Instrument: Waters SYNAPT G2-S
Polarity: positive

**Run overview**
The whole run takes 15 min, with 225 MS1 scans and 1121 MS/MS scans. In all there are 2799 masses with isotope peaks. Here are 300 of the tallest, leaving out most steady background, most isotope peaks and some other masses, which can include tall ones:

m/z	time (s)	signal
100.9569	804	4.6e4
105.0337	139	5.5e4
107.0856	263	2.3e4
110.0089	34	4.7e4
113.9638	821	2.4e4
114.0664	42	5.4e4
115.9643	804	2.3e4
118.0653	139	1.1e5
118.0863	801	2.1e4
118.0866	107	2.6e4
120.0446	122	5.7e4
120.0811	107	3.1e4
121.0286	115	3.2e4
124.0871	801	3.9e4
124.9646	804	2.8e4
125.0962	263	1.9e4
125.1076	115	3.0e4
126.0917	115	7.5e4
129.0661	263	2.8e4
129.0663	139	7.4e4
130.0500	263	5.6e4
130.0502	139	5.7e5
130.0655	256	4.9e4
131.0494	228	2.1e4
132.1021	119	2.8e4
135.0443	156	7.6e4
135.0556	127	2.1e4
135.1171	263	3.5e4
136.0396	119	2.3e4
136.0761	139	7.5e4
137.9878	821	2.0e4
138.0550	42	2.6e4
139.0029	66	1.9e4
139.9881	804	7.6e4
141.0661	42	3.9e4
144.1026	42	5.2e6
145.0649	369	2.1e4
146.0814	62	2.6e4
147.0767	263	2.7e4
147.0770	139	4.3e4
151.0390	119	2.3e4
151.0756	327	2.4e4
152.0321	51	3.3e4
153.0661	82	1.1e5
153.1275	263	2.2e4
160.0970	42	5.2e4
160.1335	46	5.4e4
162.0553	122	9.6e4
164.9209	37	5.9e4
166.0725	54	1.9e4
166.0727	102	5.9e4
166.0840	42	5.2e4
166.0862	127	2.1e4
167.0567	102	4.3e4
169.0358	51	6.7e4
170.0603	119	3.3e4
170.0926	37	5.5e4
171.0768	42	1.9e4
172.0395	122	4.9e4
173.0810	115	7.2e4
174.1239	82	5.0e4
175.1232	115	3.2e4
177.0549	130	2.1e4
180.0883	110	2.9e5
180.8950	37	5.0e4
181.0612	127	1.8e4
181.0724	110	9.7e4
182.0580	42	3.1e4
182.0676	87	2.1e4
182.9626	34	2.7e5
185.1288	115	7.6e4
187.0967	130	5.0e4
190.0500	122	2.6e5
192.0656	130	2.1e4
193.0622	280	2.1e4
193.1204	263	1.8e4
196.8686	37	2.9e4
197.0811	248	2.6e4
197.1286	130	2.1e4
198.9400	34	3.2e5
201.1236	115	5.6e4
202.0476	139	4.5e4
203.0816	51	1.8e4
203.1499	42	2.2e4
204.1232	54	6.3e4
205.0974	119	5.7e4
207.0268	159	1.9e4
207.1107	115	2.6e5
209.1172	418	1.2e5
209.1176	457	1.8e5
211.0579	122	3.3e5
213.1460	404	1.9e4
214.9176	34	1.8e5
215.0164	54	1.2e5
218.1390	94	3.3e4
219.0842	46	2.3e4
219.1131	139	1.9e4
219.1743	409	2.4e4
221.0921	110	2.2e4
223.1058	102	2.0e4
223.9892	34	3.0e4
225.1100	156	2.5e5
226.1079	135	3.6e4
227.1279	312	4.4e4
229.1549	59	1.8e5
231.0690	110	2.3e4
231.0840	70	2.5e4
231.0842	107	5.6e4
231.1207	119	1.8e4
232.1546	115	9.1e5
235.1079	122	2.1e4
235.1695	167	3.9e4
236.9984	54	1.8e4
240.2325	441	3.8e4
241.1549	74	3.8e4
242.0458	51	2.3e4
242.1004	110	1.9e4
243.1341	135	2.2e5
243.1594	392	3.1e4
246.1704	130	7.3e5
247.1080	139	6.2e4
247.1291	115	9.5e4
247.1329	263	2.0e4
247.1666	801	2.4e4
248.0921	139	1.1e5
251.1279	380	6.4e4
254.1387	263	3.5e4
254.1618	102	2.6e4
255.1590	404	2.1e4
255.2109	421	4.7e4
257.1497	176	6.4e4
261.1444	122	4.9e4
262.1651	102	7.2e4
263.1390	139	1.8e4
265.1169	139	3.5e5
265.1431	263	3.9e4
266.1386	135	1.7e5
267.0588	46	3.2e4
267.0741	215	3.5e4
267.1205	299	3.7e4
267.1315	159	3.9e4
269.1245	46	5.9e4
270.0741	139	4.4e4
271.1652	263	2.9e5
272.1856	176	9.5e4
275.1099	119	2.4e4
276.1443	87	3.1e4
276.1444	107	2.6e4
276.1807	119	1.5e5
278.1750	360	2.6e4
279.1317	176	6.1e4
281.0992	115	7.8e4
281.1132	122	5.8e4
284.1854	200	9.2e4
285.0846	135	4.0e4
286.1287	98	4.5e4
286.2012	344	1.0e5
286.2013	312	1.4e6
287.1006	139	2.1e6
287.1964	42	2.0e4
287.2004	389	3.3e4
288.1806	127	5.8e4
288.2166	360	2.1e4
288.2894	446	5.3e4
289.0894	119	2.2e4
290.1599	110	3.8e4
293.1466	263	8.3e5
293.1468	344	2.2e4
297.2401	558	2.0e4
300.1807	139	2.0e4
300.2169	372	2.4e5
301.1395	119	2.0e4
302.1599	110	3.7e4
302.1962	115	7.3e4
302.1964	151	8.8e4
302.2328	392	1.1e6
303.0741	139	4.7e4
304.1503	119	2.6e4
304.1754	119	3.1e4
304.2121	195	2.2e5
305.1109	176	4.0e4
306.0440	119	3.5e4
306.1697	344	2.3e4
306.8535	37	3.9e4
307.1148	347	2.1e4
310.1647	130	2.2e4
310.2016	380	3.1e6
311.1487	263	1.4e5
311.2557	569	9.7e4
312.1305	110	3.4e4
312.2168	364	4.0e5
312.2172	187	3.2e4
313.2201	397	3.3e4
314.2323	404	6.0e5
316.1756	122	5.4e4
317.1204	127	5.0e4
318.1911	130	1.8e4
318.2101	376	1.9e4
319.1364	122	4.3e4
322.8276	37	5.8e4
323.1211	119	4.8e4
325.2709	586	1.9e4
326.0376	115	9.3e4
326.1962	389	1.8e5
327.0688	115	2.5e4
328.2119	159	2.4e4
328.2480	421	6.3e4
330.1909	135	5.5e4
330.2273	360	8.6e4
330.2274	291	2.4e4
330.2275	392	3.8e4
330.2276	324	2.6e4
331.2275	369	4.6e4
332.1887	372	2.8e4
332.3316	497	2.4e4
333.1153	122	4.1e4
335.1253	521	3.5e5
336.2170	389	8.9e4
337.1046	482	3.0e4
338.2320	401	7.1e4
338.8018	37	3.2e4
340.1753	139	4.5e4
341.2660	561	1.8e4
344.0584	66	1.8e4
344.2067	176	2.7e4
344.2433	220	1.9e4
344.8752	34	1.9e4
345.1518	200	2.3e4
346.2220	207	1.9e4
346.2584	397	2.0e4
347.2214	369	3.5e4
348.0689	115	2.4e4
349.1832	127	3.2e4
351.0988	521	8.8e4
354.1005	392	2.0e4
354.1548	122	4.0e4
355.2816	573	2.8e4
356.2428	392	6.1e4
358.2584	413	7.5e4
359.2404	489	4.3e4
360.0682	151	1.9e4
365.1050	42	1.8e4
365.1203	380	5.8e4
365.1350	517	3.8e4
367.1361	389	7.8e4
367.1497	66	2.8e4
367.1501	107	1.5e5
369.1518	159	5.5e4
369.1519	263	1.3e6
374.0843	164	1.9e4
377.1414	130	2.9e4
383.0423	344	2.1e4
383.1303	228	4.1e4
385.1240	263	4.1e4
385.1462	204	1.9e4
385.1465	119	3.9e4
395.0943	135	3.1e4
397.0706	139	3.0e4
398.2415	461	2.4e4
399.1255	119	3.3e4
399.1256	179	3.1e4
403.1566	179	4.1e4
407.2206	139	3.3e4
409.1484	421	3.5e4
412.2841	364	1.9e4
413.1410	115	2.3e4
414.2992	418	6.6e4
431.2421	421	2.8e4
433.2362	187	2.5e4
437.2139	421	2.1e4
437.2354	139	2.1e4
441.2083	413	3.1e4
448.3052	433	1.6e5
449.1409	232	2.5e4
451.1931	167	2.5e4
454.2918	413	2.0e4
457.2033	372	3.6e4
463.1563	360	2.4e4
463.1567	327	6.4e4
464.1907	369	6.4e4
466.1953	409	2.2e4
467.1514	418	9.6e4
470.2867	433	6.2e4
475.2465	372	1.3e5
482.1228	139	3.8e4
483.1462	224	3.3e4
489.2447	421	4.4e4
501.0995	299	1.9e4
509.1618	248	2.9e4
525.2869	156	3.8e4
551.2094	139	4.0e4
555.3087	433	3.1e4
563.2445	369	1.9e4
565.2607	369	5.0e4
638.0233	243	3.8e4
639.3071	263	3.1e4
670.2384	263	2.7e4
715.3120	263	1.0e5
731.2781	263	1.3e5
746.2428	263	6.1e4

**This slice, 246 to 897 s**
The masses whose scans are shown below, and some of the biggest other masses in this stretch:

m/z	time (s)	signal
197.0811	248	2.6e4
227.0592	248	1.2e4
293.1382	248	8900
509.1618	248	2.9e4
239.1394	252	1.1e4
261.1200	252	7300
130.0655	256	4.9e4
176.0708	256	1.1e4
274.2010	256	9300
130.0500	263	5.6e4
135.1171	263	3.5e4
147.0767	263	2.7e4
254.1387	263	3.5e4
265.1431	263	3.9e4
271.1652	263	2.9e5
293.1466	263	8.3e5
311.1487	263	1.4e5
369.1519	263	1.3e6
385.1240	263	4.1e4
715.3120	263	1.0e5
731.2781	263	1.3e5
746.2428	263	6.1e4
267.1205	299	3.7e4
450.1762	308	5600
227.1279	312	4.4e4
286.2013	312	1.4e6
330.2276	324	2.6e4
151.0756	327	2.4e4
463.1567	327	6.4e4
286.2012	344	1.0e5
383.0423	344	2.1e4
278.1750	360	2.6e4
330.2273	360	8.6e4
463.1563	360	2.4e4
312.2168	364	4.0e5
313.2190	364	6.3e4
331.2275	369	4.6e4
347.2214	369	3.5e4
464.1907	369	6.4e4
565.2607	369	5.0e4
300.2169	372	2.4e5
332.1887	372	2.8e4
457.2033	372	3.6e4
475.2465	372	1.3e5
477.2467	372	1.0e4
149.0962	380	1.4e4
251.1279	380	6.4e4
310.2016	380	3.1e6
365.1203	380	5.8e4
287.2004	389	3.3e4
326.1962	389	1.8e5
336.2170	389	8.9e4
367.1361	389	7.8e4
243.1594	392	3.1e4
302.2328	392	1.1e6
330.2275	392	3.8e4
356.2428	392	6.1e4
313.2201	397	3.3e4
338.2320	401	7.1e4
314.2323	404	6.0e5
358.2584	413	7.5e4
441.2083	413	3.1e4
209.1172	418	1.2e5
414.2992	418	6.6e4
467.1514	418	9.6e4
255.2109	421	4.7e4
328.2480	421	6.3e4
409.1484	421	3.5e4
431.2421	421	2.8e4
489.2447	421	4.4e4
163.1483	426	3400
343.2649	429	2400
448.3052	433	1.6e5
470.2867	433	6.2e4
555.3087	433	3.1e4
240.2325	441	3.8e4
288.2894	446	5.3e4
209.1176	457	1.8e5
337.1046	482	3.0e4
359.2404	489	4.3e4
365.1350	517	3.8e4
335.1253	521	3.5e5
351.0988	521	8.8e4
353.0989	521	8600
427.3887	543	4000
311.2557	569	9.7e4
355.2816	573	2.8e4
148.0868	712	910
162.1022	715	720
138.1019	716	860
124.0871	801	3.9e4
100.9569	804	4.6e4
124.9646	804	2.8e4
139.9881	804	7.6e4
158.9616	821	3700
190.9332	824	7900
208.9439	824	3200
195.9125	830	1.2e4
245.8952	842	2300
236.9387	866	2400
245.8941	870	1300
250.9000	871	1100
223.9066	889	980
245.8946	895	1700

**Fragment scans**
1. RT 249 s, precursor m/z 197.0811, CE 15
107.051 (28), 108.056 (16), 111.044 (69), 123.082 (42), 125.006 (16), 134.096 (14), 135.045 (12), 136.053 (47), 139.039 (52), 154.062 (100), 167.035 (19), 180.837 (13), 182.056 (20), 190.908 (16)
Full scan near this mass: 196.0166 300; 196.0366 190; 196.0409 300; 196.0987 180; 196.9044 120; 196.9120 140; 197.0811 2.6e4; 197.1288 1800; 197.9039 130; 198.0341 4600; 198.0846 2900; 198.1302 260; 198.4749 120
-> The ion is C10H13O4+.
Peak assignments: 167.035: C8H7O4+ (loss of C2H6) | 139.039: C7H7O3+ (loss of C3H6O) | 135.045: C8H7O2+ (loss of C2H6O2) | 123.082: C8H11O+ (loss of C2H2O3) | 111.044: C6H7O2+ (loss of C4H6O2)

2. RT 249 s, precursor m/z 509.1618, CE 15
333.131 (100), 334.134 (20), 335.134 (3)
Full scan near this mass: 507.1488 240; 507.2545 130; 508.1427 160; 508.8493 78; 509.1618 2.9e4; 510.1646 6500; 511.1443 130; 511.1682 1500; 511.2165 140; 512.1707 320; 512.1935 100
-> Best ion formula, uncertain: C22H30NaO12+.
Peak assignments: 333.131: C16H22NaO6+ (loss of C6H8O6)

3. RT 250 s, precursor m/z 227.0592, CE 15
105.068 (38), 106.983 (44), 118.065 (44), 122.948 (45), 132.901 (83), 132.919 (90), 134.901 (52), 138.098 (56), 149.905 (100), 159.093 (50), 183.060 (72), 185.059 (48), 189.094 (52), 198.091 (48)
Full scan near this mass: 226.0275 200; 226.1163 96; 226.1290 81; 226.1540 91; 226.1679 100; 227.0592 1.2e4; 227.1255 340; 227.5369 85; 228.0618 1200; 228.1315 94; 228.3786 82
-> Best ion formula, uncertain: C8H11N4O2S+. This scan alone may not settle the call. Some main peaks are unassigned, so the spectrum may be mixed.

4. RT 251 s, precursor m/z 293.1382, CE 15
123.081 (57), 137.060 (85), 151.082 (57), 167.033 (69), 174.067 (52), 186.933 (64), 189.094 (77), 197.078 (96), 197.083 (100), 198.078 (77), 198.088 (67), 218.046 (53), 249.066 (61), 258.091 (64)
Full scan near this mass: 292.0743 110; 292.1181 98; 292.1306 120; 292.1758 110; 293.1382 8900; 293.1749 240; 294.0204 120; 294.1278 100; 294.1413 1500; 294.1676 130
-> Best ion formula, uncertain: C16H21O5+. Some main peaks are unassigned, so the spectrum may be mixed.

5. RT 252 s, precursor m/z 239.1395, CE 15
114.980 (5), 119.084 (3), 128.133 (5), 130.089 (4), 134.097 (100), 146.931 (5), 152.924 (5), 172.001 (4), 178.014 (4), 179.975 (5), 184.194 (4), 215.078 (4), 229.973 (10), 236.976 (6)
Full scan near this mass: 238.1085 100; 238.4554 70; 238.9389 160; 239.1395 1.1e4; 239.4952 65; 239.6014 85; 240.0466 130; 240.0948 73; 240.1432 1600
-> Likely formula C12H18N2O3 ([M+H]+, ion C12H19N2O3+). Class: Carboxylic acids and derivatives. This scan alone may not settle the call.
Peak assignments: 134.097: C9H12N+ (loss of C3H7NO3)
Candidates for C12H18N2O3 [M+H]+, with the chance of each: 0.19 CC(=O)NC(CCCCn1cccc1)C(=O)O (in silico) | 0.81 not listed

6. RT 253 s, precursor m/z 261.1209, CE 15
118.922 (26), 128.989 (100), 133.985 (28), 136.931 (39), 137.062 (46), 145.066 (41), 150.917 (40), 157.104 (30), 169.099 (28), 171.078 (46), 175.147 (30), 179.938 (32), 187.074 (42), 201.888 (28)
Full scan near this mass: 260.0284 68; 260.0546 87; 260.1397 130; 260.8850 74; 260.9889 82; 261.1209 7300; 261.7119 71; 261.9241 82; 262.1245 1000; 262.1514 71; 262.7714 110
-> Elutes with scan 5, and together they fit one molecule, C12H18N2O3, as [M+H]+ there and [M+Na]+ here. That would make the ion C12H18N2NaO3+.

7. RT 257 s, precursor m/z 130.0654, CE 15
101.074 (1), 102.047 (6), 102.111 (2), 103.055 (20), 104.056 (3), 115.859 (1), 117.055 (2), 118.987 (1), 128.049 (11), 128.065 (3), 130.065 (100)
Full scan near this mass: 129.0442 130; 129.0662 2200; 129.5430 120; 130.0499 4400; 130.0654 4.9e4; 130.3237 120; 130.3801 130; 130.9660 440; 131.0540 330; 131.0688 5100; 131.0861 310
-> The ion is C9H8N+.
Peak assignments: 130.065: precursor | 103.055: C8H7+ (loss of HCN)

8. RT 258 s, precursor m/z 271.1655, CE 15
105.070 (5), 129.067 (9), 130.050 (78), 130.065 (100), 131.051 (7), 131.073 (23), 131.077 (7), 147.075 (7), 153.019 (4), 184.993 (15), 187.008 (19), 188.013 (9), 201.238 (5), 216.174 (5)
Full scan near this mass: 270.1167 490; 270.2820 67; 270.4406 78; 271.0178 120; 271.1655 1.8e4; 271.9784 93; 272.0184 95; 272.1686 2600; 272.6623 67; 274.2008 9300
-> Likely formula C13H22N2O4 ([M+H]+, ion C13H23N2O4+). This scan alone may not settle the call.
Peak assignments: 147.075: C5H11N2O3+ (loss of C8H12O) | 130.065: C9H8N+ | 130.050: C5H8NO3+ (loss of C8H15NO) | 129.067: C5H9N2O2+ (loss of C8H14O2) | 105.070: C8H9+ (loss of C5H14N2O4)

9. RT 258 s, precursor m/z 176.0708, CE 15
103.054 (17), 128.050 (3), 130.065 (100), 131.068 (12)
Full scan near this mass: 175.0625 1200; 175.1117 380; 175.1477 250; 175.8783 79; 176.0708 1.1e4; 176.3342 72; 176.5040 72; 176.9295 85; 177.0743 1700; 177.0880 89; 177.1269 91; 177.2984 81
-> [M+H]+ of C10H9NO2; best candidate, uncertain: Indole-3-acetic acid, O=C(O)Cc1c[nH]c2ccccc12. Class: Indoles and derivatives.
Peak assignments: 130.065: C9H8N+ (loss of CH2O2) | 103.054: C8H7+ (loss of C2H3NO2)
Candidates for C10H9NO2 [M+H]+, with the chance of each: 0.56 Indole-3-acetic acid, O=C(O)Cc1c[nH]c2ccccc12 | 0.44 not listed

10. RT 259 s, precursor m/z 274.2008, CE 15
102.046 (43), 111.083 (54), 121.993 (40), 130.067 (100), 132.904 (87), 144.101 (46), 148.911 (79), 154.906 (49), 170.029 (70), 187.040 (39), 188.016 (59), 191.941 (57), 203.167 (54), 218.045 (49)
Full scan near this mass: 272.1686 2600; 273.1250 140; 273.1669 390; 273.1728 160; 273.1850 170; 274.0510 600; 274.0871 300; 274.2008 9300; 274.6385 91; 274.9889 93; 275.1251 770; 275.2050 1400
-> No confident formula. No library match.

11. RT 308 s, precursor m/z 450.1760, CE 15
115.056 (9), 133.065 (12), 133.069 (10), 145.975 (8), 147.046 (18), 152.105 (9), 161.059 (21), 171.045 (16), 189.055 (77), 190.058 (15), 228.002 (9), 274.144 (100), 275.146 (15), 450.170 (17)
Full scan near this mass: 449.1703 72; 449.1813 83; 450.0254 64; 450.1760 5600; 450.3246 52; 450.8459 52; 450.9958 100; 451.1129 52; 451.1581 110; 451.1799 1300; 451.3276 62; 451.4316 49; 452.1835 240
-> Likely formula C22H27NO9 ([M+H]+, ion C22H28NO9+). Class: Organooxygen compounds.
Peak assignments: 274.144: C16H20NO3+ (loss of C6H8O6) | 189.055: C11H9O3+ | 171.045: C11H7O2+ | 161.059: C10H9O2+ | 147.046: C9H7O2+ | 133.065: C9H9O+
Candidates for C22H27NO9 [M+H]+, with the chance of each: 0.17 O=C(O)C1OC(Oc2cc(C=CC=CC(=O)N3CCCCC3)ccc2O)C(O)C(O)C1O | 0.06 O=C(O)C1OC(Oc2ccc(C=CC=CC(=O)N3CCCCC3)cc2O)C(O)C(O)C1O (in silico) | 0.77 not listed

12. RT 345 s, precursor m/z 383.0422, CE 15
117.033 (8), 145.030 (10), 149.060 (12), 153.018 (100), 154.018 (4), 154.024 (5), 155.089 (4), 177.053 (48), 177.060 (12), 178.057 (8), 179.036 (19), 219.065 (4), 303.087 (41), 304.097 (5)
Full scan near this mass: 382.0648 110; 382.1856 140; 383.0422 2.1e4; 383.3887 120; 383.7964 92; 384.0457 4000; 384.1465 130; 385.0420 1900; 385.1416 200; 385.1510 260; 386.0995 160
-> Likely formula C16H14O9S ([M+H]+, ion C16H15O9S+).
Peak assignments: 303.087: C16H15O6+ (loss of SO3) | 179.036: C9H7O4+ | 153.018: C7H5O4+ | 149.060: C9H9O2+ | 117.033: C8H5O+
Candidates for C16H14O9S [M+H]+, with the chance of each: 0.09 Hesperetin 7-sulfate, COc1ccc(C2CC(=O)c3c(O)cc(OS(=O)(=O)O)cc3O2)cc1O | 0.04 COc1cc(C2CC(=O)c3c(O)cc(OS(=O)(=O)O)cc3O2)ccc1O | 0.87 not listed

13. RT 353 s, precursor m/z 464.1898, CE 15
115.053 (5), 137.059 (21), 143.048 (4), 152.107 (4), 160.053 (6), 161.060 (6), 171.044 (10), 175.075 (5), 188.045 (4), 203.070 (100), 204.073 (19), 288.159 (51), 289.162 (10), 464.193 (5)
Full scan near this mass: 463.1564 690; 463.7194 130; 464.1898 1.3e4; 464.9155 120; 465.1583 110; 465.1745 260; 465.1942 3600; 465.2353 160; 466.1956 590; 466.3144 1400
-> Likely formula C23H29NO9 ([M+H]+, ion C23H30NO9+). Class: Organooxygen compounds.
Peak assignments: 464.193: precursor | 288.159: C17H22NO3+ (loss of C6H8O6) | 203.070: C12H11O3+ | 175.075: C11H11O2+ | 171.044: C11H7O2+ | 161.060: C10H9O2+ | 143.048: C10H7O+ | 137.059: C8H9O2+ | 115.053: C9H7+
Candidates for C23H29NO9 [M+H]+, with the chance of each: 0.21 COc1cc(C=CC=CC(=O)N2CCCCC2)ccc1OC1OC(C(=O)O)C(O)C(O)C1O (in silico) | 0.03 COc1ccc(C=CC=CC(=O)N2CCCCC2)cc1OC1OC(C(=O)O)C(O)C(O)C1O (in silico) | 0.76 not listed

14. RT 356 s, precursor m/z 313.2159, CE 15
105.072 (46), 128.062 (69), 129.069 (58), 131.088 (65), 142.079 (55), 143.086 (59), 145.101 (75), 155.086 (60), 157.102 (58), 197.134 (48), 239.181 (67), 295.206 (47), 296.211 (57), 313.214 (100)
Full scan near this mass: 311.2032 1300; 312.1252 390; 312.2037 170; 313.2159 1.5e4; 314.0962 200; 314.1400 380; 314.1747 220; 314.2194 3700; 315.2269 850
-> The ion is C21H29O2+.
Peak assignments: 313.214: precursor | 295.206: C21H27O+ (loss of H2O) | 239.181: C18H23+ (loss of C3H6O2) | 197.134: C15H17+ (loss of C6H12O2) | 157.102: C12H13+ (loss of C9H16O2) | 155.086: C12H11+ (loss of C9H18O2) | 145.101: C11H13+ (loss of C10H16O2) | 143.086: C11H11+ (loss of C10H18O2) | 129.069: C10H9+ (loss of C11H20O2)

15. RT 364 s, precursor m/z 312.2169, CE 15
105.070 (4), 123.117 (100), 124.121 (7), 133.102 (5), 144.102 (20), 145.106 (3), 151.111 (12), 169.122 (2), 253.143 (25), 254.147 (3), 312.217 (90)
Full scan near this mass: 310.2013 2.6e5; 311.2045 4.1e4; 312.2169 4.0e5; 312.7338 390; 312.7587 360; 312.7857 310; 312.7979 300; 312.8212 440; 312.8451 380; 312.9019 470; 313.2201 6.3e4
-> The ion is C17H30NO4+.
Peak assignments: 312.217: precursor | 253.143: C14H21O4+ (loss of C3H9N) | 151.111: C10H15O+ (loss of C7H15NO3) | 144.102: C7H14NO2+ (loss of C10H16O2) | 133.102: C10H13+ (loss of C7H17NO4) | 123.117: C9H15+ (loss of C8H15NO4) | 105.070: C8H9+
Candidates for C17H29NO4 [M+H]+, with the chance of each: 0.23 CC(C)=CCCC(C)=CC(=O)OC(CC(=O)[O-])C[N+](C)(C)C | 0.77 not listed

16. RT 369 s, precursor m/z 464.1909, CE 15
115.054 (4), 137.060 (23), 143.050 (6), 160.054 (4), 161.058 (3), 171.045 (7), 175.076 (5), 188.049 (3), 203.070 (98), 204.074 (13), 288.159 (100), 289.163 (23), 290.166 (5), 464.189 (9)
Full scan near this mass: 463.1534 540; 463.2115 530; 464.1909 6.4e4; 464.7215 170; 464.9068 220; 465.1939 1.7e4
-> Likely formula C23H29NO9 ([M+H]+, ion C23H30NO9+). Class: Organooxygen compounds.
Peak assignments: 464.189: precursor | 288.159: C17H22NO3+ (loss of C6H8O6) | 203.070: C12H11O3+ | 175.076: C11H11O2+ | 171.045: C11H7O2+ | 143.050: C10H7O+ | 137.060: C8H9O2+
Candidates for C23H29NO9 [M+H]+, with the chance of each: 0.21 COc1cc(C=CC=CC(=O)N2CCCCC2)ccc1OC1OC(C(=O)O)C(O)C(O)C1O (in silico) | 0.03 COc1ccc(C=CC=CC(=O)N2CCCCC2)cc1OC1OC(C(=O)O)C(O)C(O)C1O (in silico) | 0.76 not listed

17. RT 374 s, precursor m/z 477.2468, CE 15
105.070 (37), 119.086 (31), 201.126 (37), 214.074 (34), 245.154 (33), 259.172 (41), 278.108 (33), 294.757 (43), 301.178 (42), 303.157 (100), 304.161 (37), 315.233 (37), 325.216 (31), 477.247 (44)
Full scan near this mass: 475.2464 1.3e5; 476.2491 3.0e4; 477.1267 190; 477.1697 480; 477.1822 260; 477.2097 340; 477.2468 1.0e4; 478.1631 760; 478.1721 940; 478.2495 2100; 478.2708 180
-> By mass alone: 119.086 C9H11+, 105.070 C8H9+. No confident formula. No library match.

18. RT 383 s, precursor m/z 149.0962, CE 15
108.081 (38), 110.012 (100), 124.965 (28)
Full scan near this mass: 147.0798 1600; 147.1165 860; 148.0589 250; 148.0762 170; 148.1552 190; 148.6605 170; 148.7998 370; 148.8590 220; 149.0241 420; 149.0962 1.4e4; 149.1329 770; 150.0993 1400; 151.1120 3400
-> The ion is C10H13O+. May be an in-source fragment. Some main peaks are unassigned, so the spectrum may be mixed.

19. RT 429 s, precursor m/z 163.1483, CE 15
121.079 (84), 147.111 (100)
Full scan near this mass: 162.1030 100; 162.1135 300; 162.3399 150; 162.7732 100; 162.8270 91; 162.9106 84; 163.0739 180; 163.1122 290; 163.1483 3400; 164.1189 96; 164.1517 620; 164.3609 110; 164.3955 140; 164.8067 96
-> Best ion formula, uncertain: C12H19+. May be an in-source fragment. Some main peaks are unassigned, so the spectrum may be mixed.

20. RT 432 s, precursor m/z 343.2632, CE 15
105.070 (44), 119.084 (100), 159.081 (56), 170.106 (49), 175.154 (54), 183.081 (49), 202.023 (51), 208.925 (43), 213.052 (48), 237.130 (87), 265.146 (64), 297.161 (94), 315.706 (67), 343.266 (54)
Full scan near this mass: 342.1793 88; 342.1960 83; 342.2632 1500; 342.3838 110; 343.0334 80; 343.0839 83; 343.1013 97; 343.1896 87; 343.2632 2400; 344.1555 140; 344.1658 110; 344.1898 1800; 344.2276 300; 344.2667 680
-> By mass alone: 105.070 C8H9+. No confident formula. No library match.

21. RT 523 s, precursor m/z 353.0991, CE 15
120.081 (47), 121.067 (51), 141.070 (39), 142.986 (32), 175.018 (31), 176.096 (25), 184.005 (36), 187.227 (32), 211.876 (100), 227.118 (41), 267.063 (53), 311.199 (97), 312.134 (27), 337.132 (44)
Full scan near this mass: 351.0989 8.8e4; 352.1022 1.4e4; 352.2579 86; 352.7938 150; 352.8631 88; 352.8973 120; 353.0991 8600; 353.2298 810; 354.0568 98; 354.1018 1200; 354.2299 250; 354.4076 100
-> By mass alone: 141.070 C11H9+, 120.081 C8H10N+. No confident formula. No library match.

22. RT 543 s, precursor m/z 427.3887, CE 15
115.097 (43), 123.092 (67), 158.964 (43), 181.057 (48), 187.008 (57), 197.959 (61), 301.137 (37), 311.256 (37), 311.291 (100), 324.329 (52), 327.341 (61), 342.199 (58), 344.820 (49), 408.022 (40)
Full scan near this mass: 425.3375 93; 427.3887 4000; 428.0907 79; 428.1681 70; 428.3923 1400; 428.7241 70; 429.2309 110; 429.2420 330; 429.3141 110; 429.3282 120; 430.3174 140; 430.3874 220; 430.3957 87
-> Best ion formula, uncertain: C25H51N2O3+. This spectrum alone may not be enough to confirm it. Some main peaks are unassigned, so the spectrum may be mixed.

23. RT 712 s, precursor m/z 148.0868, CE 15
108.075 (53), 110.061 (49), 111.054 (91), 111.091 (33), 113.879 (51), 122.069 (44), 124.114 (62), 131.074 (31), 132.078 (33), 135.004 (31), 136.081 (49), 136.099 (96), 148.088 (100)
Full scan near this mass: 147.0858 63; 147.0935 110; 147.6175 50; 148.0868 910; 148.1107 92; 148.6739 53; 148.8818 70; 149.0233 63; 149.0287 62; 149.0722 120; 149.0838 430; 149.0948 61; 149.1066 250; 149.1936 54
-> Best ion formula, uncertain: C8H10N3+. This scan alone may not settle the call. Some main peaks are unassigned, so the spectrum may be mixed. The spectrum may be mixed.

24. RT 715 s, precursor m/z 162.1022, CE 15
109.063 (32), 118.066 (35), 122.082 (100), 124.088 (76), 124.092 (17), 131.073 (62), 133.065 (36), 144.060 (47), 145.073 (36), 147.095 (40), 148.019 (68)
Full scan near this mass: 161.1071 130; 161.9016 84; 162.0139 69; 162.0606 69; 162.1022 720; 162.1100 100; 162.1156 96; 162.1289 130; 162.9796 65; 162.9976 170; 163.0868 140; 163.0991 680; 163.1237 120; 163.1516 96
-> Best ion formula, uncertain: C9H12N3+. This scan alone may not settle the call. Some main peaks are unassigned, so the spectrum may be mixed. The spectrum may be mixed.

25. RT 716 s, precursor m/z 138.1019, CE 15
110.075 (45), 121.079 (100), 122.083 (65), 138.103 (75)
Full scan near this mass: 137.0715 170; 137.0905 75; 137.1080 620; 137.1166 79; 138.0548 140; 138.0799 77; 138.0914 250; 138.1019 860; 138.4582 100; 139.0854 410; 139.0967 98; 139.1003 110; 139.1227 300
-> The ion is C7H12N3+. This scan alone may not settle the call. The spectrum may be mixed.

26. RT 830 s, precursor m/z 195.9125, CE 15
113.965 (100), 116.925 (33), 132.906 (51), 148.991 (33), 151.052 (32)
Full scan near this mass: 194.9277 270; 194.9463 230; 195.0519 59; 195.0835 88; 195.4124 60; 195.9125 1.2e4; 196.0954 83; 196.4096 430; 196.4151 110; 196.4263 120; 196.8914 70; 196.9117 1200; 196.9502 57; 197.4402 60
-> Reads as inorganic or metal-containing ion. This scan alone may not settle the call.

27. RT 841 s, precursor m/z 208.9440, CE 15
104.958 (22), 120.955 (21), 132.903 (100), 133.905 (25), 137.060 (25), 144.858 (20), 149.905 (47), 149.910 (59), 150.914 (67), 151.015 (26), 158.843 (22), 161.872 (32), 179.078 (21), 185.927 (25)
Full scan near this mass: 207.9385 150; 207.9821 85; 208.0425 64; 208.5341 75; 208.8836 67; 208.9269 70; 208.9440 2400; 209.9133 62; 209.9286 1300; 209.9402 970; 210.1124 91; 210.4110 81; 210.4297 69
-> Reads as inorganic or metal-containing ion. This scan alone may not settle the call.

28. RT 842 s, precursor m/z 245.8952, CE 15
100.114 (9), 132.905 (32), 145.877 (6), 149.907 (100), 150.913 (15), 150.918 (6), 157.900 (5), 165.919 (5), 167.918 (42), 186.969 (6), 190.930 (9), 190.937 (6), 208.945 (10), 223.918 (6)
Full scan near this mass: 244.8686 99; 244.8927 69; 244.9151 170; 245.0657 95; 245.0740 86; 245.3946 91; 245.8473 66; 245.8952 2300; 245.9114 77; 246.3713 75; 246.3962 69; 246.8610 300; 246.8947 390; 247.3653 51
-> Reads as inorganic or metal-containing ion.

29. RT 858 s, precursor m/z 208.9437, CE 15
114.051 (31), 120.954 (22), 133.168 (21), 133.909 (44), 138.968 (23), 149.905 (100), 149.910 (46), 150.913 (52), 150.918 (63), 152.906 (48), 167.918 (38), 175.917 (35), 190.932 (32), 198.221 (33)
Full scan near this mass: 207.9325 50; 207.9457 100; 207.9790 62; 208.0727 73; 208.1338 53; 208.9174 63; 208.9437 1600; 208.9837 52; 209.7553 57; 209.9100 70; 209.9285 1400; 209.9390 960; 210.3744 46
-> Reads as inorganic or metal-containing ion. This scan alone may not settle the call.

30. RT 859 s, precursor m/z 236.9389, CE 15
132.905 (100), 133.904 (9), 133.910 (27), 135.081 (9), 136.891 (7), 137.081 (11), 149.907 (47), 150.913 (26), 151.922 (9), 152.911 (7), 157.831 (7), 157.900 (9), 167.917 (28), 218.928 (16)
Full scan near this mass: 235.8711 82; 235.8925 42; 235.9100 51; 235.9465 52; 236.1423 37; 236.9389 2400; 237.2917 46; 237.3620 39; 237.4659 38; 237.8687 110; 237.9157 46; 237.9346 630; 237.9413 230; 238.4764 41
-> Reads as inorganic or metal-containing ion.

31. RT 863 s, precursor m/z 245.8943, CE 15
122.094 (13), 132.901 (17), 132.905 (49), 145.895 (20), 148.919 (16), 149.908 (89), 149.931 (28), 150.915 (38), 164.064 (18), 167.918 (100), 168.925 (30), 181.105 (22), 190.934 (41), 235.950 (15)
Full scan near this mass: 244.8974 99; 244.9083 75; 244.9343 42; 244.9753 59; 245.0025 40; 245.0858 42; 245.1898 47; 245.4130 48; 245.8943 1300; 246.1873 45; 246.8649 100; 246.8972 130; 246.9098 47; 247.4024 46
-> Reads as inorganic or metal-containing ion. This scan alone may not settle the call.

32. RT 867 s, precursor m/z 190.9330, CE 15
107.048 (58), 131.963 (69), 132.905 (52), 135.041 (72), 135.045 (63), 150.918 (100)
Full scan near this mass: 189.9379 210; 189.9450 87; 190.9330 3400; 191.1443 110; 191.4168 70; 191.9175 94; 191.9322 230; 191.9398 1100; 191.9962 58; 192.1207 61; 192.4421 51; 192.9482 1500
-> Reads as inorganic or metal-containing ion. This scan alone may not settle the call.

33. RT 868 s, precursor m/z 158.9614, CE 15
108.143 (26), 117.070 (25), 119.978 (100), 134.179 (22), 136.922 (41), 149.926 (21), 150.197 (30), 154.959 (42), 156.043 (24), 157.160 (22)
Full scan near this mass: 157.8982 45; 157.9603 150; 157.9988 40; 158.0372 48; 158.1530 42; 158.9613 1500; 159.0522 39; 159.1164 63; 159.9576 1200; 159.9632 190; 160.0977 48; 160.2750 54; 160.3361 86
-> No confident formula. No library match.

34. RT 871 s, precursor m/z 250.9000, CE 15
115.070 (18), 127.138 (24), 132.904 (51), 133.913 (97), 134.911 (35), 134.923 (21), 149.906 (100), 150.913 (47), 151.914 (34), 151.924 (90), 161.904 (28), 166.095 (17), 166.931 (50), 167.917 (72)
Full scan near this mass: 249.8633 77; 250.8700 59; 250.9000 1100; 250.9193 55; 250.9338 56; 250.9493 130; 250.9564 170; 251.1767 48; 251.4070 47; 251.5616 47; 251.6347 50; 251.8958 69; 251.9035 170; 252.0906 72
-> Reads as inorganic or metal-containing ion. This scan alone may not settle the call. The spectrum may be mixed.

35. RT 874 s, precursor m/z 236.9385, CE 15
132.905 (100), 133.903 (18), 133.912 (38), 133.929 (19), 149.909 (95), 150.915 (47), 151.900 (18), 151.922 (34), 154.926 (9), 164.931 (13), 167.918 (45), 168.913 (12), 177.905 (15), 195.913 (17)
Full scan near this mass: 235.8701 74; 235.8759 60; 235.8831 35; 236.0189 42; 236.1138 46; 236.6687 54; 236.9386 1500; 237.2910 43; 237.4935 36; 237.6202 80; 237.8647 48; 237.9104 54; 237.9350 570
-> Reads as inorganic or metal-containing ion.

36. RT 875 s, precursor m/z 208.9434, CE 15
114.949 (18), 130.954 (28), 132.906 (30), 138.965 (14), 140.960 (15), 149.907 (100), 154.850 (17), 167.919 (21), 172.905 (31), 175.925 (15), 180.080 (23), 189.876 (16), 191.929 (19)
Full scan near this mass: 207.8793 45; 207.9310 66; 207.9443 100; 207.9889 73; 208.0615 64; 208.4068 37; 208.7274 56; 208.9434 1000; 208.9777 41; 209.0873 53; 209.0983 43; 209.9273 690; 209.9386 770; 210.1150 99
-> Reads as inorganic or metal-containing ion. This scan alone may not settle the call.

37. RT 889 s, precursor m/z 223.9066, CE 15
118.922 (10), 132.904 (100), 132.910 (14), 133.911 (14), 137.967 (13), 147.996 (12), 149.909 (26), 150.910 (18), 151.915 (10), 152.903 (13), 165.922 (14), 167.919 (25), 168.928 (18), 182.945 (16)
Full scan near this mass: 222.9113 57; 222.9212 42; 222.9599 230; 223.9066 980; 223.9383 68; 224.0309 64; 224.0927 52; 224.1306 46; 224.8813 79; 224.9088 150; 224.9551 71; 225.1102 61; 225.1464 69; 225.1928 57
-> Reads as inorganic or metal-containing ion.

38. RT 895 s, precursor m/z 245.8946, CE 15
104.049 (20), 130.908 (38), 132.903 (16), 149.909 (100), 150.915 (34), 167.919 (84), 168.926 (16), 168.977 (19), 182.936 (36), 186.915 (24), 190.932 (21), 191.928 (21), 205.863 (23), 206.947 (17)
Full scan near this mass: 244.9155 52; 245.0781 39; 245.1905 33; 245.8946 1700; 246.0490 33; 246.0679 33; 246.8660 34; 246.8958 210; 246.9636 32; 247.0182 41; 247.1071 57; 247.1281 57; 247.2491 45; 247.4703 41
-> Reads as inorganic or metal-containing ion. This scan alone may not settle the call.

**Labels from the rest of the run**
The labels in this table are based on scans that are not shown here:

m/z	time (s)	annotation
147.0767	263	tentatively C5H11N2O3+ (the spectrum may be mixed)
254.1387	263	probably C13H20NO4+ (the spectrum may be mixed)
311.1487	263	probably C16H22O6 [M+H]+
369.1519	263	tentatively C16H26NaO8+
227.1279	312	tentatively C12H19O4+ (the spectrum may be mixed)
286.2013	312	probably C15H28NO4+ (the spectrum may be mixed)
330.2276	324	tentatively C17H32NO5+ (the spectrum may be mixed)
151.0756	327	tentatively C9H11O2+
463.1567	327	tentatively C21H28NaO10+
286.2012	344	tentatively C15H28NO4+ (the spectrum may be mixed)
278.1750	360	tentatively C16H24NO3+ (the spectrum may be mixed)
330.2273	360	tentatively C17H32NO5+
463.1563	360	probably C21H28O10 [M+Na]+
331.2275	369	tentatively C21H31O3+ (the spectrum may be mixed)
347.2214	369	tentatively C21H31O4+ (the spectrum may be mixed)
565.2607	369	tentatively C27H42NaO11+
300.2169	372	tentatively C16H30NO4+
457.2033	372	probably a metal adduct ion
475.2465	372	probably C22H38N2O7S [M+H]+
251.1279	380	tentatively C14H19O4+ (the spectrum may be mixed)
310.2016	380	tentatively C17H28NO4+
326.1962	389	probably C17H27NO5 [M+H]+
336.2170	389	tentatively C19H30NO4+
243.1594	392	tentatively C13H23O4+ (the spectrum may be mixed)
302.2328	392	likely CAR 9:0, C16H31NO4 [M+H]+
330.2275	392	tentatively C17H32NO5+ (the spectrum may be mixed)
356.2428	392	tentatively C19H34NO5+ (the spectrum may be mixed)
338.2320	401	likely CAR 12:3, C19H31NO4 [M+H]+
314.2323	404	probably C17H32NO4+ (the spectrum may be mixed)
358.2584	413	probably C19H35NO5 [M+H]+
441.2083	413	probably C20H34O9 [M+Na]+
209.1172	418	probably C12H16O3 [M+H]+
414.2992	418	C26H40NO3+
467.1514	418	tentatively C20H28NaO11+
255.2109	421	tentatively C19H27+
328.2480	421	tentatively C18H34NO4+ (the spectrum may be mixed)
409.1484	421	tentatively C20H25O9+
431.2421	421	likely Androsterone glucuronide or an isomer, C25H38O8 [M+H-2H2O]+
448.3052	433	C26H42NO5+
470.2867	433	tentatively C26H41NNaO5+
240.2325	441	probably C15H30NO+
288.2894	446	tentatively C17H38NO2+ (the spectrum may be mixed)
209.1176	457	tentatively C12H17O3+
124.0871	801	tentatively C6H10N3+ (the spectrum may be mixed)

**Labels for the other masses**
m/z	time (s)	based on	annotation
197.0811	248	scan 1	C10H13O4+
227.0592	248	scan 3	tentatively C8H11N4O2S+ (the spectrum may be mixed)
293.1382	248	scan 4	tentatively C16H21O5+ (the spectrum may be mixed)
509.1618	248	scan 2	tentatively C22H30NaO12+
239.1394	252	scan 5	probably C12H18N2O3 [M+H]+
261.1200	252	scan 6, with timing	probably [M+Na]+ of the molecule that gives 239.1394 (C12H18N2O3)
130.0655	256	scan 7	C9H8N+
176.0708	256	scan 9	tentatively Indole-3-acetic acid, C10H9NO2 [M+H]+
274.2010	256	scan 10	no label
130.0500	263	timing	probably an in-source fragment of the molecule that gives 271.1652 (C13H22N2O4)
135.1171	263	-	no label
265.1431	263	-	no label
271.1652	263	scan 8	probably C13H22N2O4 [M+H]+
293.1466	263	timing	probably [M+Na]+ of the molecule that gives 271.1652 (C13H22N2O4)
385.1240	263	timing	probably [M+K]+ of the molecule that gives 369.1519 (tentatively C16H26O8)
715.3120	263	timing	probably [2M+Na]+ of the molecule that gives 369.1519 (tentatively C16H26O8)
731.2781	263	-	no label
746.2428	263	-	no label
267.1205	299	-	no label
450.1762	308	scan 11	probably C22H27NO9 [M+H]+
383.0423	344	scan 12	probably C16H14O9S [M+H]+
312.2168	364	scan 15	C17H30NO4+
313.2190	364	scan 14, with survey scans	probably an isotope peak of 312.2168, and not the ion that its scan alone suggests
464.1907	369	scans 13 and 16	probably C23H29NO9 [M+H]+
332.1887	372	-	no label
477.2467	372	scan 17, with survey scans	probably an isotope peak of 475.2465
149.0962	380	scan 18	probably C10H13O+ (the spectrum may be mixed)
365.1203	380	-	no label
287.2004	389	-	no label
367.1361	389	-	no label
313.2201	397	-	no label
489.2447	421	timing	probably [M+Na]+ of the molecule that gives 431.2421 (likely Androsterone glucuronide or an isomer)
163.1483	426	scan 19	tentatively C12H19+ (the spectrum may be mixed)
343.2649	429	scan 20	no label
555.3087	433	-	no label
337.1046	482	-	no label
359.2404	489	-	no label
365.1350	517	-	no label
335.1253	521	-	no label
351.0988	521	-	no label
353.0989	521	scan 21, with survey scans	probably an isotope peak of 351.0988
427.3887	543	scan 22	tentatively C25H51N2O3+ (the spectrum may be mixed)
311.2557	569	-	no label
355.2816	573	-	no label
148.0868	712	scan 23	tentatively C8H10N3+ (the spectrum may be mixed)
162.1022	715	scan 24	tentatively C9H12N3+ (the spectrum may be mixed)
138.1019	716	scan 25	probably C7H12N3+ (the spectrum may be mixed)
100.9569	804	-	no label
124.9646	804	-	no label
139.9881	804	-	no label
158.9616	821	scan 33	no label
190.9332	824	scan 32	probably an inorganic or metal-containing ion
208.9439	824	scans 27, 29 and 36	probably an inorganic or metal-containing ion
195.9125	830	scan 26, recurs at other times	probably an inorganic or metal-containing ion (perhaps background, or a peak's tail)
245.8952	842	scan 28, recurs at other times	probably an inorganic or metal-containing ion (perhaps background, or a peak's tail)
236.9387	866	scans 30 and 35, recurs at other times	probably an inorganic or metal-containing ion (perhaps background, or a peak's tail)
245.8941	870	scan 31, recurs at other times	probably an inorganic or metal-containing ion (perhaps background, or a peak's tail)
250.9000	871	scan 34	probably an inorganic or metal-containing ion
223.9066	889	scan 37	probably an inorganic or metal-containing ion
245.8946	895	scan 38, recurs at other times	probably an inorganic or metal-containing ion (perhaps background, or a peak's tail)

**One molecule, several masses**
- At 252 s, 2 masses probably come from one molecule, C12H18N2O3: 239.1394 [M+H]+ and 261.1200 [M+Na]+.
- At 263 s, 3 masses probably come from one molecule, C13H22N2O4: 271.1652 [M+H]+, 293.1466 [M+Na]+ and 130.0500 fragment.
- At 263 s, 3 masses probably come from one molecule, C16H26O8: 369.1519 [M+Na]+, 385.1240 [M+K]+ and 715.3120 [2M+Na]+.
- At 421 s, 2 masses probably come from one molecule, likely Androsterone glucuronide or an isomer (C25H38O8): 431.2421 [M+H-2H2O]+ and 489.2447 [M+Na]+.